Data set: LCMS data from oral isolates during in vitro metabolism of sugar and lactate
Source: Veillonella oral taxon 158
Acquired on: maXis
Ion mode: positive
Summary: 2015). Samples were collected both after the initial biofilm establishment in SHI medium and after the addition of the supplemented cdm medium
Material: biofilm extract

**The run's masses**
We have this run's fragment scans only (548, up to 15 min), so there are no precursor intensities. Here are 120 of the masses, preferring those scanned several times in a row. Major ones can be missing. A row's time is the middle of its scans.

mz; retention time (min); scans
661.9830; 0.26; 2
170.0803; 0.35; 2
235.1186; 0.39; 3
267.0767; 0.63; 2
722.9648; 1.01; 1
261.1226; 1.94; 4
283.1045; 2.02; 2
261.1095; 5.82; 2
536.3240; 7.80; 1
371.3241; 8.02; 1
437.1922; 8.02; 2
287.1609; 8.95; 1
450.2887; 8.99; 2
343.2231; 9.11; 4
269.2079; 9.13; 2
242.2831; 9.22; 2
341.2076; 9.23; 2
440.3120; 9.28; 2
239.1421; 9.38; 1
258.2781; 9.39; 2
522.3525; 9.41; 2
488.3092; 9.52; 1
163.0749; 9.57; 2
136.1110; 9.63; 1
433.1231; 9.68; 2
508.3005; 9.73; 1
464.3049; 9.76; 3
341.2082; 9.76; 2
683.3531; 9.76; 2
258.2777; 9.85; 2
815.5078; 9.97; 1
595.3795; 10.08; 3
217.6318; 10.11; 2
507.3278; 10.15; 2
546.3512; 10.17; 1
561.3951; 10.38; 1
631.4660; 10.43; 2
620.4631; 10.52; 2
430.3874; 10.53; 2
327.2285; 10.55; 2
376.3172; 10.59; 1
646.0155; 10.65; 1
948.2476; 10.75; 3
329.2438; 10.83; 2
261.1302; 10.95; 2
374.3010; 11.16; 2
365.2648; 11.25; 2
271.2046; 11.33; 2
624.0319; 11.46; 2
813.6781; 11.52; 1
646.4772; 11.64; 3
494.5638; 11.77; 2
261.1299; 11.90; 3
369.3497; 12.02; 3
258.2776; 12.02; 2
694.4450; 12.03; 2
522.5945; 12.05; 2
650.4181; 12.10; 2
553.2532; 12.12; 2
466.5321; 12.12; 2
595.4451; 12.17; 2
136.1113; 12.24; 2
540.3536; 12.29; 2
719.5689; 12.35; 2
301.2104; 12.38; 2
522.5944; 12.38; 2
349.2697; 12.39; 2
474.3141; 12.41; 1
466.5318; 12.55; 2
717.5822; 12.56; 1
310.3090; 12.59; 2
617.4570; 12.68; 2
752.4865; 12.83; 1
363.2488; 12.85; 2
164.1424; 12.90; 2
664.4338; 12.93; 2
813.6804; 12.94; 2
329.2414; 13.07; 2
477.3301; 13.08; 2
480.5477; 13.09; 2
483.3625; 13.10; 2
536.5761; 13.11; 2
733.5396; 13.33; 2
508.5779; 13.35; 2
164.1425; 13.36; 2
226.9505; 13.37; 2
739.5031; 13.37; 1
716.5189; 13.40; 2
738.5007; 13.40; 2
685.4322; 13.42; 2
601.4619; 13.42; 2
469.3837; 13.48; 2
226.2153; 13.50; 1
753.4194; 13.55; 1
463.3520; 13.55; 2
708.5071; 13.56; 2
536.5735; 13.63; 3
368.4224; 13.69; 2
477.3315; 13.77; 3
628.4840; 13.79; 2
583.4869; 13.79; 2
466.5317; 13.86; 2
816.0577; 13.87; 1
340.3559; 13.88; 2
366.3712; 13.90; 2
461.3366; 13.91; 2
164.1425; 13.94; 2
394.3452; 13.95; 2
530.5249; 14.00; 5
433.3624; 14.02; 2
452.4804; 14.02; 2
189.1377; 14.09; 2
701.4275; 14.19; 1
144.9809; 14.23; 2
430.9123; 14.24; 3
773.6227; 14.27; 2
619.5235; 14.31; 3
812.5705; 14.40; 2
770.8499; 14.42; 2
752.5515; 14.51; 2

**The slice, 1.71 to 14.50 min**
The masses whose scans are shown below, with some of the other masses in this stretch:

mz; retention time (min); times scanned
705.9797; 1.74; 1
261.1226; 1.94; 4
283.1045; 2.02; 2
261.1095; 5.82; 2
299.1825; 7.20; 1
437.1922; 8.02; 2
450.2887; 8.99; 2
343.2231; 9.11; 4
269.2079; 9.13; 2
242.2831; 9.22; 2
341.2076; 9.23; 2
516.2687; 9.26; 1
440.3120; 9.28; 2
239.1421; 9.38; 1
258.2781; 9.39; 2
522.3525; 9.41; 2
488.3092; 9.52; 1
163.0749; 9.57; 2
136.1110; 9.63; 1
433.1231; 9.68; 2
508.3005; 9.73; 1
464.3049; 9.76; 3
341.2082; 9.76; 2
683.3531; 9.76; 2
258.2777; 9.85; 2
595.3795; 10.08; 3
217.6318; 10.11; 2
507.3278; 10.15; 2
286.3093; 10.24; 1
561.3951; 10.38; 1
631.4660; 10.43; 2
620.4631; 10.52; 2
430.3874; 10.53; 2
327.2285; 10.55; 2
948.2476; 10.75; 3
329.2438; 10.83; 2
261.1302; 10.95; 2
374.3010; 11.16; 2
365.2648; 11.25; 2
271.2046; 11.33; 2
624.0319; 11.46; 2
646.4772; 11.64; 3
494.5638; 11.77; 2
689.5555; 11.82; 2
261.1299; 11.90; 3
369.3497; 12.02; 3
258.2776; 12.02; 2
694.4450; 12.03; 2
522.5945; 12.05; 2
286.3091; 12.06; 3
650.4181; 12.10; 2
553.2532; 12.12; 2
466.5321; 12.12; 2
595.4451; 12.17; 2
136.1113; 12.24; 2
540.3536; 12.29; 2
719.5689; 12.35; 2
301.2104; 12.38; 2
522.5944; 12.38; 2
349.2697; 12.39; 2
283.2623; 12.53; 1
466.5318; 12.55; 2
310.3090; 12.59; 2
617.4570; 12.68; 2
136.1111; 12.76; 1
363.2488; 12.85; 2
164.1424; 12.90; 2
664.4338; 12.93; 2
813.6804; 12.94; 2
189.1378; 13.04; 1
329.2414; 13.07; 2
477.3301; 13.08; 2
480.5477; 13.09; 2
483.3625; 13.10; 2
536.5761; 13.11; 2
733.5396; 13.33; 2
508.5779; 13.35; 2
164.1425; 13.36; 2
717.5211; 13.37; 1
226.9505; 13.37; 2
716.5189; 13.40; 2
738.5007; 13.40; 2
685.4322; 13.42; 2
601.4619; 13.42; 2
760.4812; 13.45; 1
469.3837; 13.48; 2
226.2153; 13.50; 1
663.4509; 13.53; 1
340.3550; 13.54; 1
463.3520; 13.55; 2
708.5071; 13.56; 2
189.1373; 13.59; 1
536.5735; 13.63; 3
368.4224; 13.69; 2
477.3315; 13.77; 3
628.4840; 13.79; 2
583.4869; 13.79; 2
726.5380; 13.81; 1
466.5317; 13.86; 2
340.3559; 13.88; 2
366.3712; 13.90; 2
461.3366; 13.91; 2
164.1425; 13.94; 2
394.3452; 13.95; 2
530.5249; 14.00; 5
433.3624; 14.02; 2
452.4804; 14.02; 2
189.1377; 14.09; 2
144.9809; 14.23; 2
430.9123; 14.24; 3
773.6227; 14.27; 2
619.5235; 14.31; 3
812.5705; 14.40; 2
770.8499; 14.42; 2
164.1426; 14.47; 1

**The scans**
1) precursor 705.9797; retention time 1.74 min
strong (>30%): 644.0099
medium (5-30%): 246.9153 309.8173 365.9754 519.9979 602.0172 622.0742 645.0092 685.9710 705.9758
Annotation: Level 4: C19H22FNO20S2 | [M+K]+.
Annotated peaks: 685.9710 C19H21KNO20S2+ (loss of HF); 705.9758 precursor

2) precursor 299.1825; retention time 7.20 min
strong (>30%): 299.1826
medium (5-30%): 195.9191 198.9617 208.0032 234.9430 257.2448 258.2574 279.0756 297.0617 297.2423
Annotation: Not annotated.

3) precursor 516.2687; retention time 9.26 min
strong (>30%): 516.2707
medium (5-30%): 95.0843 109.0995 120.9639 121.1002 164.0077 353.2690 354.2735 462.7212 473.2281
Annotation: No annotation.

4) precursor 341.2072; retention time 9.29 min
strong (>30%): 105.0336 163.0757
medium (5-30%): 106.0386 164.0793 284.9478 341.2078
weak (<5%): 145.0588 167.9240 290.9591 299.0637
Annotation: Tentative composition C20H30NaO3+. This ion alone may not settle the call.
Annotated peaks: 105.0336 C7H5O+; 163.0757 C10H11O2+ (loss of C10H19NaO); 341.2078 precursor

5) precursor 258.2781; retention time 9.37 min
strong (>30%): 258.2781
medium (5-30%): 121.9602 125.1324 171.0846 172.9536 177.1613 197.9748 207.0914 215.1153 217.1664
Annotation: Tentative composition C16H36NO+. This scan alone may not settle the call.

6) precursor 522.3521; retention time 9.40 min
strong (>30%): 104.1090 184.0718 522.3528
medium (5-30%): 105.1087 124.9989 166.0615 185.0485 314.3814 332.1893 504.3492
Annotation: Ion formula C26H53NO7P+; adduct and structure open. This scan alone may not settle the call.
Annotated peaks: 124.9989 C2H6O4P+; 166.0615 C5H13NO3P+; 184.0718 C5H15NO4P+; 504.3492 C26H51NO6P+ (loss of H2O); 522.3528 precursor

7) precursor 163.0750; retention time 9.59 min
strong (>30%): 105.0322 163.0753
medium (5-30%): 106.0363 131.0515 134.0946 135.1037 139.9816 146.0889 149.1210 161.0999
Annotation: C10H11O2+; most likely C10H10O2 as [M+H]+. No structure assigned. This scan alone may not settle the call.
Annotated peaks: 105.0322 C7H5O+ (loss of C3H6O); 163.0753 precursor
Chance of each structure for C10H10O2 [M+H]+: Benzoylacetone, CC(=O)CC(=O)c1ccccc1, p=31%; 1-(7-methoxycyclohepta-1,3,4,6-tetraen-1-yl)ethanone, COC1=CC=C=CC=C1C(C)=O, p=17%; Allyl benzoate, C=CCOC(=O)c1ccccc1, p=7%; not listed, p=45%

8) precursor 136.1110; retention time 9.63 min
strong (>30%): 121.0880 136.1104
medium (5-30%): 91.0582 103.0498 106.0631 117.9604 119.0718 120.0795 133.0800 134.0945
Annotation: Ion formula C9H14N+; adduct and structure open.

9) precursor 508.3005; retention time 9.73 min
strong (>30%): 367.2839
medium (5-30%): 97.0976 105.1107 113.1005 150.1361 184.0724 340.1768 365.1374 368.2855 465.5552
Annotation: Tentative composition C24H47NO8P+. This scan alone may not settle the call. Much of the strong signal is not assigned to this ion.

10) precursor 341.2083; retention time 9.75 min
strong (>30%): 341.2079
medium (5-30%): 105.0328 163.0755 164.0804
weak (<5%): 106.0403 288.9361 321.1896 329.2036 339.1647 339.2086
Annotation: Tentative composition C22H29O3+. This scan alone may not settle the call.
Annotated peaks: 105.0328 C7H5O+; 163.0755 C10H11O2+ (loss of C12H18O); 341.2079 precursor

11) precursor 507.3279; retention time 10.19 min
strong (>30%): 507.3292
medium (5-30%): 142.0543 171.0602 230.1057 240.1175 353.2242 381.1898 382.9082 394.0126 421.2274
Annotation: Tentative composition C29H47O7+. This scan alone may not settle the call.

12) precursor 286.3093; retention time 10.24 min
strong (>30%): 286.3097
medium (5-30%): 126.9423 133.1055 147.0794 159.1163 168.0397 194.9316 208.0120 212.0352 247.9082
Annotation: Tentative composition C18H40NO+. This scan alone may not settle the call.

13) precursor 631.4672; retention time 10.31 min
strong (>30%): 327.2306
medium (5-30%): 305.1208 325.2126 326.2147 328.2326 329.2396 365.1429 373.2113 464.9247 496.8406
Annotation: Tentative composition C40H64NaO4+. This scan alone may not settle the call.
Annotated peaks: 373.2113 C24H30NaO2+

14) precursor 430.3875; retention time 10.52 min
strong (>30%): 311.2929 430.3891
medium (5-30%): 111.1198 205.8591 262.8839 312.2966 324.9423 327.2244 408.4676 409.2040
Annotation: Tentative composition C25H52NO4+. This scan alone may not settle the call.
Annotated peaks: 311.2929 C20H39O2+ (loss of C5H13NO2); 430.3891 precursor

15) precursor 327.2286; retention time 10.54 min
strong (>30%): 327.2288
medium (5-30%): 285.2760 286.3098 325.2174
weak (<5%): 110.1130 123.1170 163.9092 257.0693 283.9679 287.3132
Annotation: Tentative composition C20H32NaO2+. This ion alone may not settle the call.

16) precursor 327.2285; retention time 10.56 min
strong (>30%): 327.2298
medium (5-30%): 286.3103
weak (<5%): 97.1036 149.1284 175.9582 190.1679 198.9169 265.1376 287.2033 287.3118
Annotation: Ion formula C20H32NaO2+; adduct and structure open. This ion alone may not settle the call.

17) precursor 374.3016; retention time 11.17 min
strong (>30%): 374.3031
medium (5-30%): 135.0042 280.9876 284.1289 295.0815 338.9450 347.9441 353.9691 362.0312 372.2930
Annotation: Tentative composition C22H41NNaO2+. This ion alone may not settle the call.

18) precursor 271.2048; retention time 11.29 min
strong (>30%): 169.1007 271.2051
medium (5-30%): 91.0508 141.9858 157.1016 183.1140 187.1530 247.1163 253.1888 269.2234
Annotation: Tentative composition C19H27O+. This scan alone may not settle the call.

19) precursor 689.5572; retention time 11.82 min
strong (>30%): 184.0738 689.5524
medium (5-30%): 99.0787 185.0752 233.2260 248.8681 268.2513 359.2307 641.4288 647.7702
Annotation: Tentative composition C38H78N2O6P+.
Annotated peaks: 99.0787 C6H11O+; 233.2260 C17H29+; 689.5524 precursor

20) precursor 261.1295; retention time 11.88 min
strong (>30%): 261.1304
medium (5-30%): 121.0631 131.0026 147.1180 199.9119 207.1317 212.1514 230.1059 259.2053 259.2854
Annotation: No annotation.

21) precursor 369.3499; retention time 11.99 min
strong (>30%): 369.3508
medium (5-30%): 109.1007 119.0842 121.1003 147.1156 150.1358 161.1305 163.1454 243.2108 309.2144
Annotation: Ion formula C27H45+; adduct and structure open. This scan alone may not settle the call.

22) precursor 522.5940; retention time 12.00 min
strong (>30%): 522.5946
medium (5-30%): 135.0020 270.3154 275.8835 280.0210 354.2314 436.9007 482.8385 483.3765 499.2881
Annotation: Tentative composition C36H76N+. This scan alone may not settle the call.

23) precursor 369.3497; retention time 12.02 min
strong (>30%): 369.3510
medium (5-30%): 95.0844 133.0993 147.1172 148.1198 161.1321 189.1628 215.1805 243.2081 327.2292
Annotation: Ion formula C27H45+; adduct and structure open. This scan alone may not settle the call.
Annotated peaks: 95.0844 C7H11+; 133.0993 C10H13+; 147.1172 C11H15+; 161.1321 C12H17+; 189.1628 C14H21+ (loss of C13H24); 215.1805 C16H23+ (loss of C11H22); 243.2081 C18H27+ (loss of C9H18); 369.3510 precursor

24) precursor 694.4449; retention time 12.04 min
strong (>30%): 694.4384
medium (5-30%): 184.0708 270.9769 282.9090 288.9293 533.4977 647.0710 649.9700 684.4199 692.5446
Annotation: phosphatidylcholine; PC 30:6; C38H64NO8P; [M+H]+. Sum composition; the individual chains are not resolved.
Annotated peaks: 184.0708 C5H15NO4P+; 533.4977 C35H65O3+ (loss of C3NO5P); 694.4384 precursor

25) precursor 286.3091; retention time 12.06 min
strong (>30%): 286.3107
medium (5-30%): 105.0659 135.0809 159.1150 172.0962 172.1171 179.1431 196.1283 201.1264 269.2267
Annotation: Tentative composition C18H40NO+. This scan alone may not settle the call.

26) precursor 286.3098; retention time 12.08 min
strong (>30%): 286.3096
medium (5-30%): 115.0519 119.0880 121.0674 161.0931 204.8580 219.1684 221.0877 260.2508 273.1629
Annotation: Tentative composition C18H40NO+. This scan alone may not settle the call.

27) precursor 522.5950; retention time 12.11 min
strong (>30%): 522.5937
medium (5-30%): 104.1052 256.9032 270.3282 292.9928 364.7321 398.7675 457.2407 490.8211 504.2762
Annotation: Tentative composition C36H76N+. This scan alone may not settle the call.

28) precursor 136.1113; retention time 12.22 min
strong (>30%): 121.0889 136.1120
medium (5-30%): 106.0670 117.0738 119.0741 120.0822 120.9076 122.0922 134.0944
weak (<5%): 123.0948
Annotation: Ion formula C9H14N+; adduct and structure open.
Annotated peaks: 120.0822 C8H10N+ (loss of CH4); 136.1120 precursor

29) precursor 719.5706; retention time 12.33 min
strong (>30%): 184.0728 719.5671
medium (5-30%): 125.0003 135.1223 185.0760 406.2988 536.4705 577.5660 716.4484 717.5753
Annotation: A weak lead: SM 34:1;O3, C39H79N2O7P, [M+H]+.
Annotated peaks: 125.0003 C2H6O4P+; 184.0728 C5H15NO4P+; 577.5660 C37H73N2O2+ (loss of C2H7O5P); 719.5671 precursor

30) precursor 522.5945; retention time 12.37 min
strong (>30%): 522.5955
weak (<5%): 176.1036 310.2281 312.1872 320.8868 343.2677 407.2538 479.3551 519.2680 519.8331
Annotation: Tentative composition C36H76N+. This scan alone may not settle the call.

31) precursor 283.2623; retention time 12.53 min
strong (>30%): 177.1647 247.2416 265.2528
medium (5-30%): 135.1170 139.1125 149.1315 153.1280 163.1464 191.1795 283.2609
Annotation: Ion formula C18H35O2+; adduct and structure open.
Annotated peaks: 135.1170 C10H15+; 139.1125 C9H15O+ (loss of C9H20O); 149.1315 C11H17+; 153.1280 C10H17O+ (loss of C8H18O); 247.2416 C18H31+ (loss of 2 H2O); 265.2528 C18H33O+ (loss of H2O); 283.2609 precursor

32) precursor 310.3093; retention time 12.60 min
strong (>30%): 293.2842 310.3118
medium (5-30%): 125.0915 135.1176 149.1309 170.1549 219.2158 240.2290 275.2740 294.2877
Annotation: A weak lead: FA 20:1 amide, C20H39NO, [M+H]+.
Annotated peaks: 135.1176 C10H15+; 149.1309 C11H17+; 170.1549 C10H20NO+ (loss of C10H20); 240.2290 C15H30NO+ (loss of C5H10); 275.2740 C20H35+ (loss of H2O + NH3); 293.2842 C20H37O+ (loss of NH3); 310.3118 precursor

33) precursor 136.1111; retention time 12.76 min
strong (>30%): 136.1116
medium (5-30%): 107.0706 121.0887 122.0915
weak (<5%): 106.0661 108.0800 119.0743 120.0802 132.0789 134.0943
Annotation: Ion formula C9H14N+; adduct and structure open. Likely class: Pyridines and derivatives.
Annotated peaks: 106.0661 C7H8N+ (loss of C2H6); 108.0800 C7H10N+ (loss of C2H4); 120.0802 C8H10N+ (loss of CH4); 136.1116 precursor

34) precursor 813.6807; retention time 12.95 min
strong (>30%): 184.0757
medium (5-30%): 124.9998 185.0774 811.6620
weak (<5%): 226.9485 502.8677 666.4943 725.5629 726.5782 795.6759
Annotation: Tentative composition C47H94N2O6P+.
Annotated peaks: 184.0757 C12H10NO+; 726.5782 C42H81NO6P+ (loss of C5H13N); 795.6759 C47H92N2O5P+ (loss of H2O)

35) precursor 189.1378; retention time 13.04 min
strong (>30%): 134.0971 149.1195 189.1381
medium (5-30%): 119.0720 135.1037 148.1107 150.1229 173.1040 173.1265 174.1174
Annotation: Ion formula C12H17N2+; adduct and structure open.
Annotated peaks: 134.0971 C9H12N+ (loss of C3H5N); 148.1107 C10H14N+ (loss of C2H3N); 189.1381 precursor

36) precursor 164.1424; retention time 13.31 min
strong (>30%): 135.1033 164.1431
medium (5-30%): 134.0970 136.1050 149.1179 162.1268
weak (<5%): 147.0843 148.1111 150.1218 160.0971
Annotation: C11H18N+; most likely C11H17N as [M+H]+. No structure assigned.
Annotated peaks: 134.0970 C9H12N+ (loss of C2H6); 148.1111 C10H14N+ (loss of CH4); 164.1431 precursor

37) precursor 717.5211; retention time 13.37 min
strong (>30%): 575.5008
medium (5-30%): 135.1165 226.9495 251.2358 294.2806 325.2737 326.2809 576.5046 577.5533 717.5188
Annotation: Tentative composition C39H75NO8P+. The selected precursor is its M+1 isotope peak.

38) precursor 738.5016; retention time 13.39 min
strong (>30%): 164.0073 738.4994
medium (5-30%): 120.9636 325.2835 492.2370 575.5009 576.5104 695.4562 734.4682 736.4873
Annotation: A weak lead: PE 34:2, C39H74NO8P, [M+Na]+. This scan alone may not settle the call.
Annotated peaks: 164.0073 C2H8NNaO4P+; 695.4562 C37H69NaO8P+ (loss of C2H5N); 738.4994 precursor

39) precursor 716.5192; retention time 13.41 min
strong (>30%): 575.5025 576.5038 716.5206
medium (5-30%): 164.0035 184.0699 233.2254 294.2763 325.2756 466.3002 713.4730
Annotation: Comes out with scan 38, and the two masses fit one molecule, C39H74NO8P, as [M+Na]+ there and [M+H]+ here. So this ion is probably C39H75NO8P+.
Annotated peaks: 233.2254 C17H29+; 294.2763 C19H36NO+; 575.5025 C37H67O4+ (loss of C2H8NO4P); 716.5206 precursor

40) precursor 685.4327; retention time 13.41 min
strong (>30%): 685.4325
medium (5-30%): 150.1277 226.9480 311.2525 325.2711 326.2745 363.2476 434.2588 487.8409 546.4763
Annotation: Tentative composition C42H63NaO4P+. This ion alone may not settle the call.

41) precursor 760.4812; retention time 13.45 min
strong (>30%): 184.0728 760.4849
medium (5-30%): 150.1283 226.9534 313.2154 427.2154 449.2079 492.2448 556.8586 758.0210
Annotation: Comes out with scan 38, and together they fit one molecule, C39H74NO8P, as [M+Na]+ there and [M+2Na-H]+ here. Without that clue: Small ions: 150.1283 C10H16N+.

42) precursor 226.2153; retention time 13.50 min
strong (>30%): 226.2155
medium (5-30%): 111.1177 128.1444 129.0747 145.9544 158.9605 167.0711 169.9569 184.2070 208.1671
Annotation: Small ions: 128.1444 C8H18N+, 111.1177 C8H15+.

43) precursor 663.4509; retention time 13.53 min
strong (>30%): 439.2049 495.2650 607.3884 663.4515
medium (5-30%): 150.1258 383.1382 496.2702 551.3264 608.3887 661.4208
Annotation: Formula C42H63O4P, ion [M+H]+. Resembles Tris(2,4-di-tert-butylphenyl)phosphate (CC(C)(C)c1ccc(OP(=O)(Oc2ccc(C(C)(C)C)cc2C(C)(C)C)Oc2ccc(C(C)(C)C)cc2C(C)(C)C)c(C(C)(C)C)c1) but not peak for peak; possibly an isomer.
Annotated peaks: 383.1382 C22H24O4P+; 439.2049 C26H32O4P+; 495.2650 C30H40O4P+ (loss of C12H24); 551.3264 C34H48O4P+ (loss of C8H16); 607.3884 C38H56O4P+ (loss of C4H8); 663.4515 precursor

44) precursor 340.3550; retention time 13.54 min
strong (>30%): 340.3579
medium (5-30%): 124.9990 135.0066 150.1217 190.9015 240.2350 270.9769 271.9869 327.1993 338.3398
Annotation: Tentative composition C22H46NO+. This scan alone may not settle the call.

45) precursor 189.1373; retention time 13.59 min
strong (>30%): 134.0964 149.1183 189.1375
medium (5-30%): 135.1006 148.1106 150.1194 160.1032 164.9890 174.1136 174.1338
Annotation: Ion formula C12H17N2+; adduct and structure open.
Annotated peaks: 134.0964 C9H12N+ (loss of C3H5N); 148.1106 C10H14N+ (loss of C2H3N); 189.1375 precursor

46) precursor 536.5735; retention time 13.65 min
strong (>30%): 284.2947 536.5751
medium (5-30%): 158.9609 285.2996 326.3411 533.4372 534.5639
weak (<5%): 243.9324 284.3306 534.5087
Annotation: Tentative formulas, best first: C36H74NO+, score 0.10.

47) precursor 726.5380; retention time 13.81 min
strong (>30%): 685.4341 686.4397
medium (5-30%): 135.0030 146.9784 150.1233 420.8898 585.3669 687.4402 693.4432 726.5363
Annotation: Tentative composition C39H78NNaO7P+. This ion alone may not settle the call. Much of the strong signal is not assigned to this ion.

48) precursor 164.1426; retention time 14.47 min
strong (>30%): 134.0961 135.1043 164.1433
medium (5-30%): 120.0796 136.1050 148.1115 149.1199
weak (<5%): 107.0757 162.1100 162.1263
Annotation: C11H18N+; most likely C11H17N as [M+H]+. No structure assigned. Likely class: Pyridines and derivatives.
Annotated peaks: 120.0796 C8H10N+ (loss of C3H8); 134.0961 C9H12N+ (loss of C2H6); 148.1115 C10H14N+ (loss of CH4); 164.1433 precursor

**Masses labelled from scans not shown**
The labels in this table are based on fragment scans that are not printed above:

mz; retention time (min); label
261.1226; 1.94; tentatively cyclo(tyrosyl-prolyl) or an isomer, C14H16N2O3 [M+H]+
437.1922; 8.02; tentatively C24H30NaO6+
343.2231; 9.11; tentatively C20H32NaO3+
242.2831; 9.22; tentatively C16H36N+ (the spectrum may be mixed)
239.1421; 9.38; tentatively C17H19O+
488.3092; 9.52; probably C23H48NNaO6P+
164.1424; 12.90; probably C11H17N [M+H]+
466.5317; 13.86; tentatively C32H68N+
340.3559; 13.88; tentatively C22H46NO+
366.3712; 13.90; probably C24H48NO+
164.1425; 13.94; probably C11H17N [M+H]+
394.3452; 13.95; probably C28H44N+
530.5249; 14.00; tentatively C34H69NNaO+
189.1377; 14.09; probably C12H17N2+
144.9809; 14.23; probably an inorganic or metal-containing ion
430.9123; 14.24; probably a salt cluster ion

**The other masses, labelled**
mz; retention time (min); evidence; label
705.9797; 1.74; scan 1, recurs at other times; probably C19H22FNO20S2 [M+K]+ (perhaps background, or a peak's tail)
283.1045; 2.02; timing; probably [M+Na]+ of the molecule that gives 261.1226 (tentatively cyclo(tyrosyl-prolyl) or an isomer)
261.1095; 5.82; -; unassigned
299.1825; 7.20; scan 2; unassigned
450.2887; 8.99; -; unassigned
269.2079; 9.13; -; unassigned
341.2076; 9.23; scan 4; tentatively C20H30NaO3+
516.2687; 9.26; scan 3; unassigned
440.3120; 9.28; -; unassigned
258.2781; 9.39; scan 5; tentatively C16H36NO+
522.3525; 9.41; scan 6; probably C26H53NO7P+
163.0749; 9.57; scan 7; probably C10H10O2 [M+H]+
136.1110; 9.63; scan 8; probably C9H14N+
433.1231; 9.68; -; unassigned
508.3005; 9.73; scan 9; tentatively C24H47NO8P+ (the spectrum may be mixed)
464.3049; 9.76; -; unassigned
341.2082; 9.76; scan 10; tentatively C22H29O3+
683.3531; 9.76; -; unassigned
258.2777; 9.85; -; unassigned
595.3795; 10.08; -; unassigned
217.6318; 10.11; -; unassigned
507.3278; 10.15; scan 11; tentatively C29H47O7+
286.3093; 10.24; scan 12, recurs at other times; tentatively C18H40NO+ (perhaps background, or a peak's tail)
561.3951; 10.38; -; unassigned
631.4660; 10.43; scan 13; tentatively C40H64NaO4+
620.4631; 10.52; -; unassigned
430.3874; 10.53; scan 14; tentatively C25H52NO4+
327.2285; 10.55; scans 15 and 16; tentatively C20H32NaO2+
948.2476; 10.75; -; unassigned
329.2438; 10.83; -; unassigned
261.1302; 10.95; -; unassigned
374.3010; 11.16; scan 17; tentatively C22H41NNaO2+
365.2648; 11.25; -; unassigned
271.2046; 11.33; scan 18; tentatively C19H27O+
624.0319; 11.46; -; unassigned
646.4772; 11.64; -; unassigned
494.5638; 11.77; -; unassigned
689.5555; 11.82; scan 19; tentatively C38H78N2O6P+
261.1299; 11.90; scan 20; unassigned
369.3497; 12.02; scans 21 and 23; probably C27H45+
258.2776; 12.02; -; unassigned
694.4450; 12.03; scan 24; PC 30:6, C38H64NO8P [M+H]+, though it lies in a PEG-type series
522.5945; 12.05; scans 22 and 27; tentatively C36H76N+
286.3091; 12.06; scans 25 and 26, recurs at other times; tentatively C18H40NO+ (perhaps background, or a peak's tail)
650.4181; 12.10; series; probably an ethoxylated polymer, one of a series with steps of C2H4O
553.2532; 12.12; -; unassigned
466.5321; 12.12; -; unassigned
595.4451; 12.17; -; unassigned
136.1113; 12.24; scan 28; C9H14N+
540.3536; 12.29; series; probably an ethoxylated polymer, one of a series with steps of C2H4O
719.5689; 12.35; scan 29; tentatively SM 34:1;O3, C39H79N2O7P [M+H]+
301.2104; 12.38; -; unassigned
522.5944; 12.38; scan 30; tentatively C36H76N+
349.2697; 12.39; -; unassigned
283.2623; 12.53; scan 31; C18H35O2+
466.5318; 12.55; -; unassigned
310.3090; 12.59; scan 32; tentatively FA 20:1 amide, C20H39NO [M+H]+
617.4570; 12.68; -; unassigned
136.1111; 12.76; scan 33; C9H14N+
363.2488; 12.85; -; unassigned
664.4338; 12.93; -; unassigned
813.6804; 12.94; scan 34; tentatively C47H94N2O6P+
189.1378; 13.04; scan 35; C12H17N2+
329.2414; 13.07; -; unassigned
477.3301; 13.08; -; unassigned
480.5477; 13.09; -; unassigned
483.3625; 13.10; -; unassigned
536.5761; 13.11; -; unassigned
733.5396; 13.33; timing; probably [M+NH4]+ of the molecule that gives 738.5007 (tentatively PE 34:2)
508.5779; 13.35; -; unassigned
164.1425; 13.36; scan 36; probably C11H17N [M+H]+
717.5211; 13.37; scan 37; perhaps an isotope peak of C39H75NO8P+
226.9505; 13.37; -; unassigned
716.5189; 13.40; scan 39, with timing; probably [M+H]+ of the molecule that gives 738.5007 (tentatively PE 34:2)
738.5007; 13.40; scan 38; tentatively PE 34:2, C39H74NO8P [M+Na]+
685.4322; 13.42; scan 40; tentatively C42H63NaO4P+
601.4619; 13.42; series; probably an ethoxylated polymer, one of a series with steps of C2H4O
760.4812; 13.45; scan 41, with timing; probably [M+2Na-H]+ of the molecule that gives 738.5007 (tentatively PE 34:2)
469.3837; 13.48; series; probably an ethoxylated polymer, one of a series with steps of C2H4O
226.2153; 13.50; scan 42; unassigned
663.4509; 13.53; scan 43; tentatively Tris(2,4-di-tert-butylphenyl)phosphate or an isomer, C42H63O4P [M+H]+, usually a lab contaminant
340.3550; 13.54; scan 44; tentatively C22H46NO+
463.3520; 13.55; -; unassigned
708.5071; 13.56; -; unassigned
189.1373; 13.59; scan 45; C12H17N2+
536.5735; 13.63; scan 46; unassigned
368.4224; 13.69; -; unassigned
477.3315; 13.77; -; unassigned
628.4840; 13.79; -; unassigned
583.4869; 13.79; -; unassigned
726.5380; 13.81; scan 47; tentatively C39H78NNaO7P+ (the spectrum may be mixed)
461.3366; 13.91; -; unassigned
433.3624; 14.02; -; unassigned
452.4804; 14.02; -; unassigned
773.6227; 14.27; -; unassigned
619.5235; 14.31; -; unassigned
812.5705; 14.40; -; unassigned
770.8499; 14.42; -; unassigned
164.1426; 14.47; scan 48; probably C11H17N [M+H]+

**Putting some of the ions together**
- At 1.94 min, 2 masses probably come from one molecule, tentatively cyclo(tyrosyl-prolyl) or an isomer (C14H16N2O3): 261.1226 [M+H]+ and 283.1045 [M+Na]+.
- At 13.40 min, 4 masses probably come from one molecule, tentatively PE 34:2 (C39H74NO8P): 738.5007 [M+Na]+, 716.5189 [M+H]+, 733.5396 [M+NH4]+ and 760.4812 [M+2Na-H]+.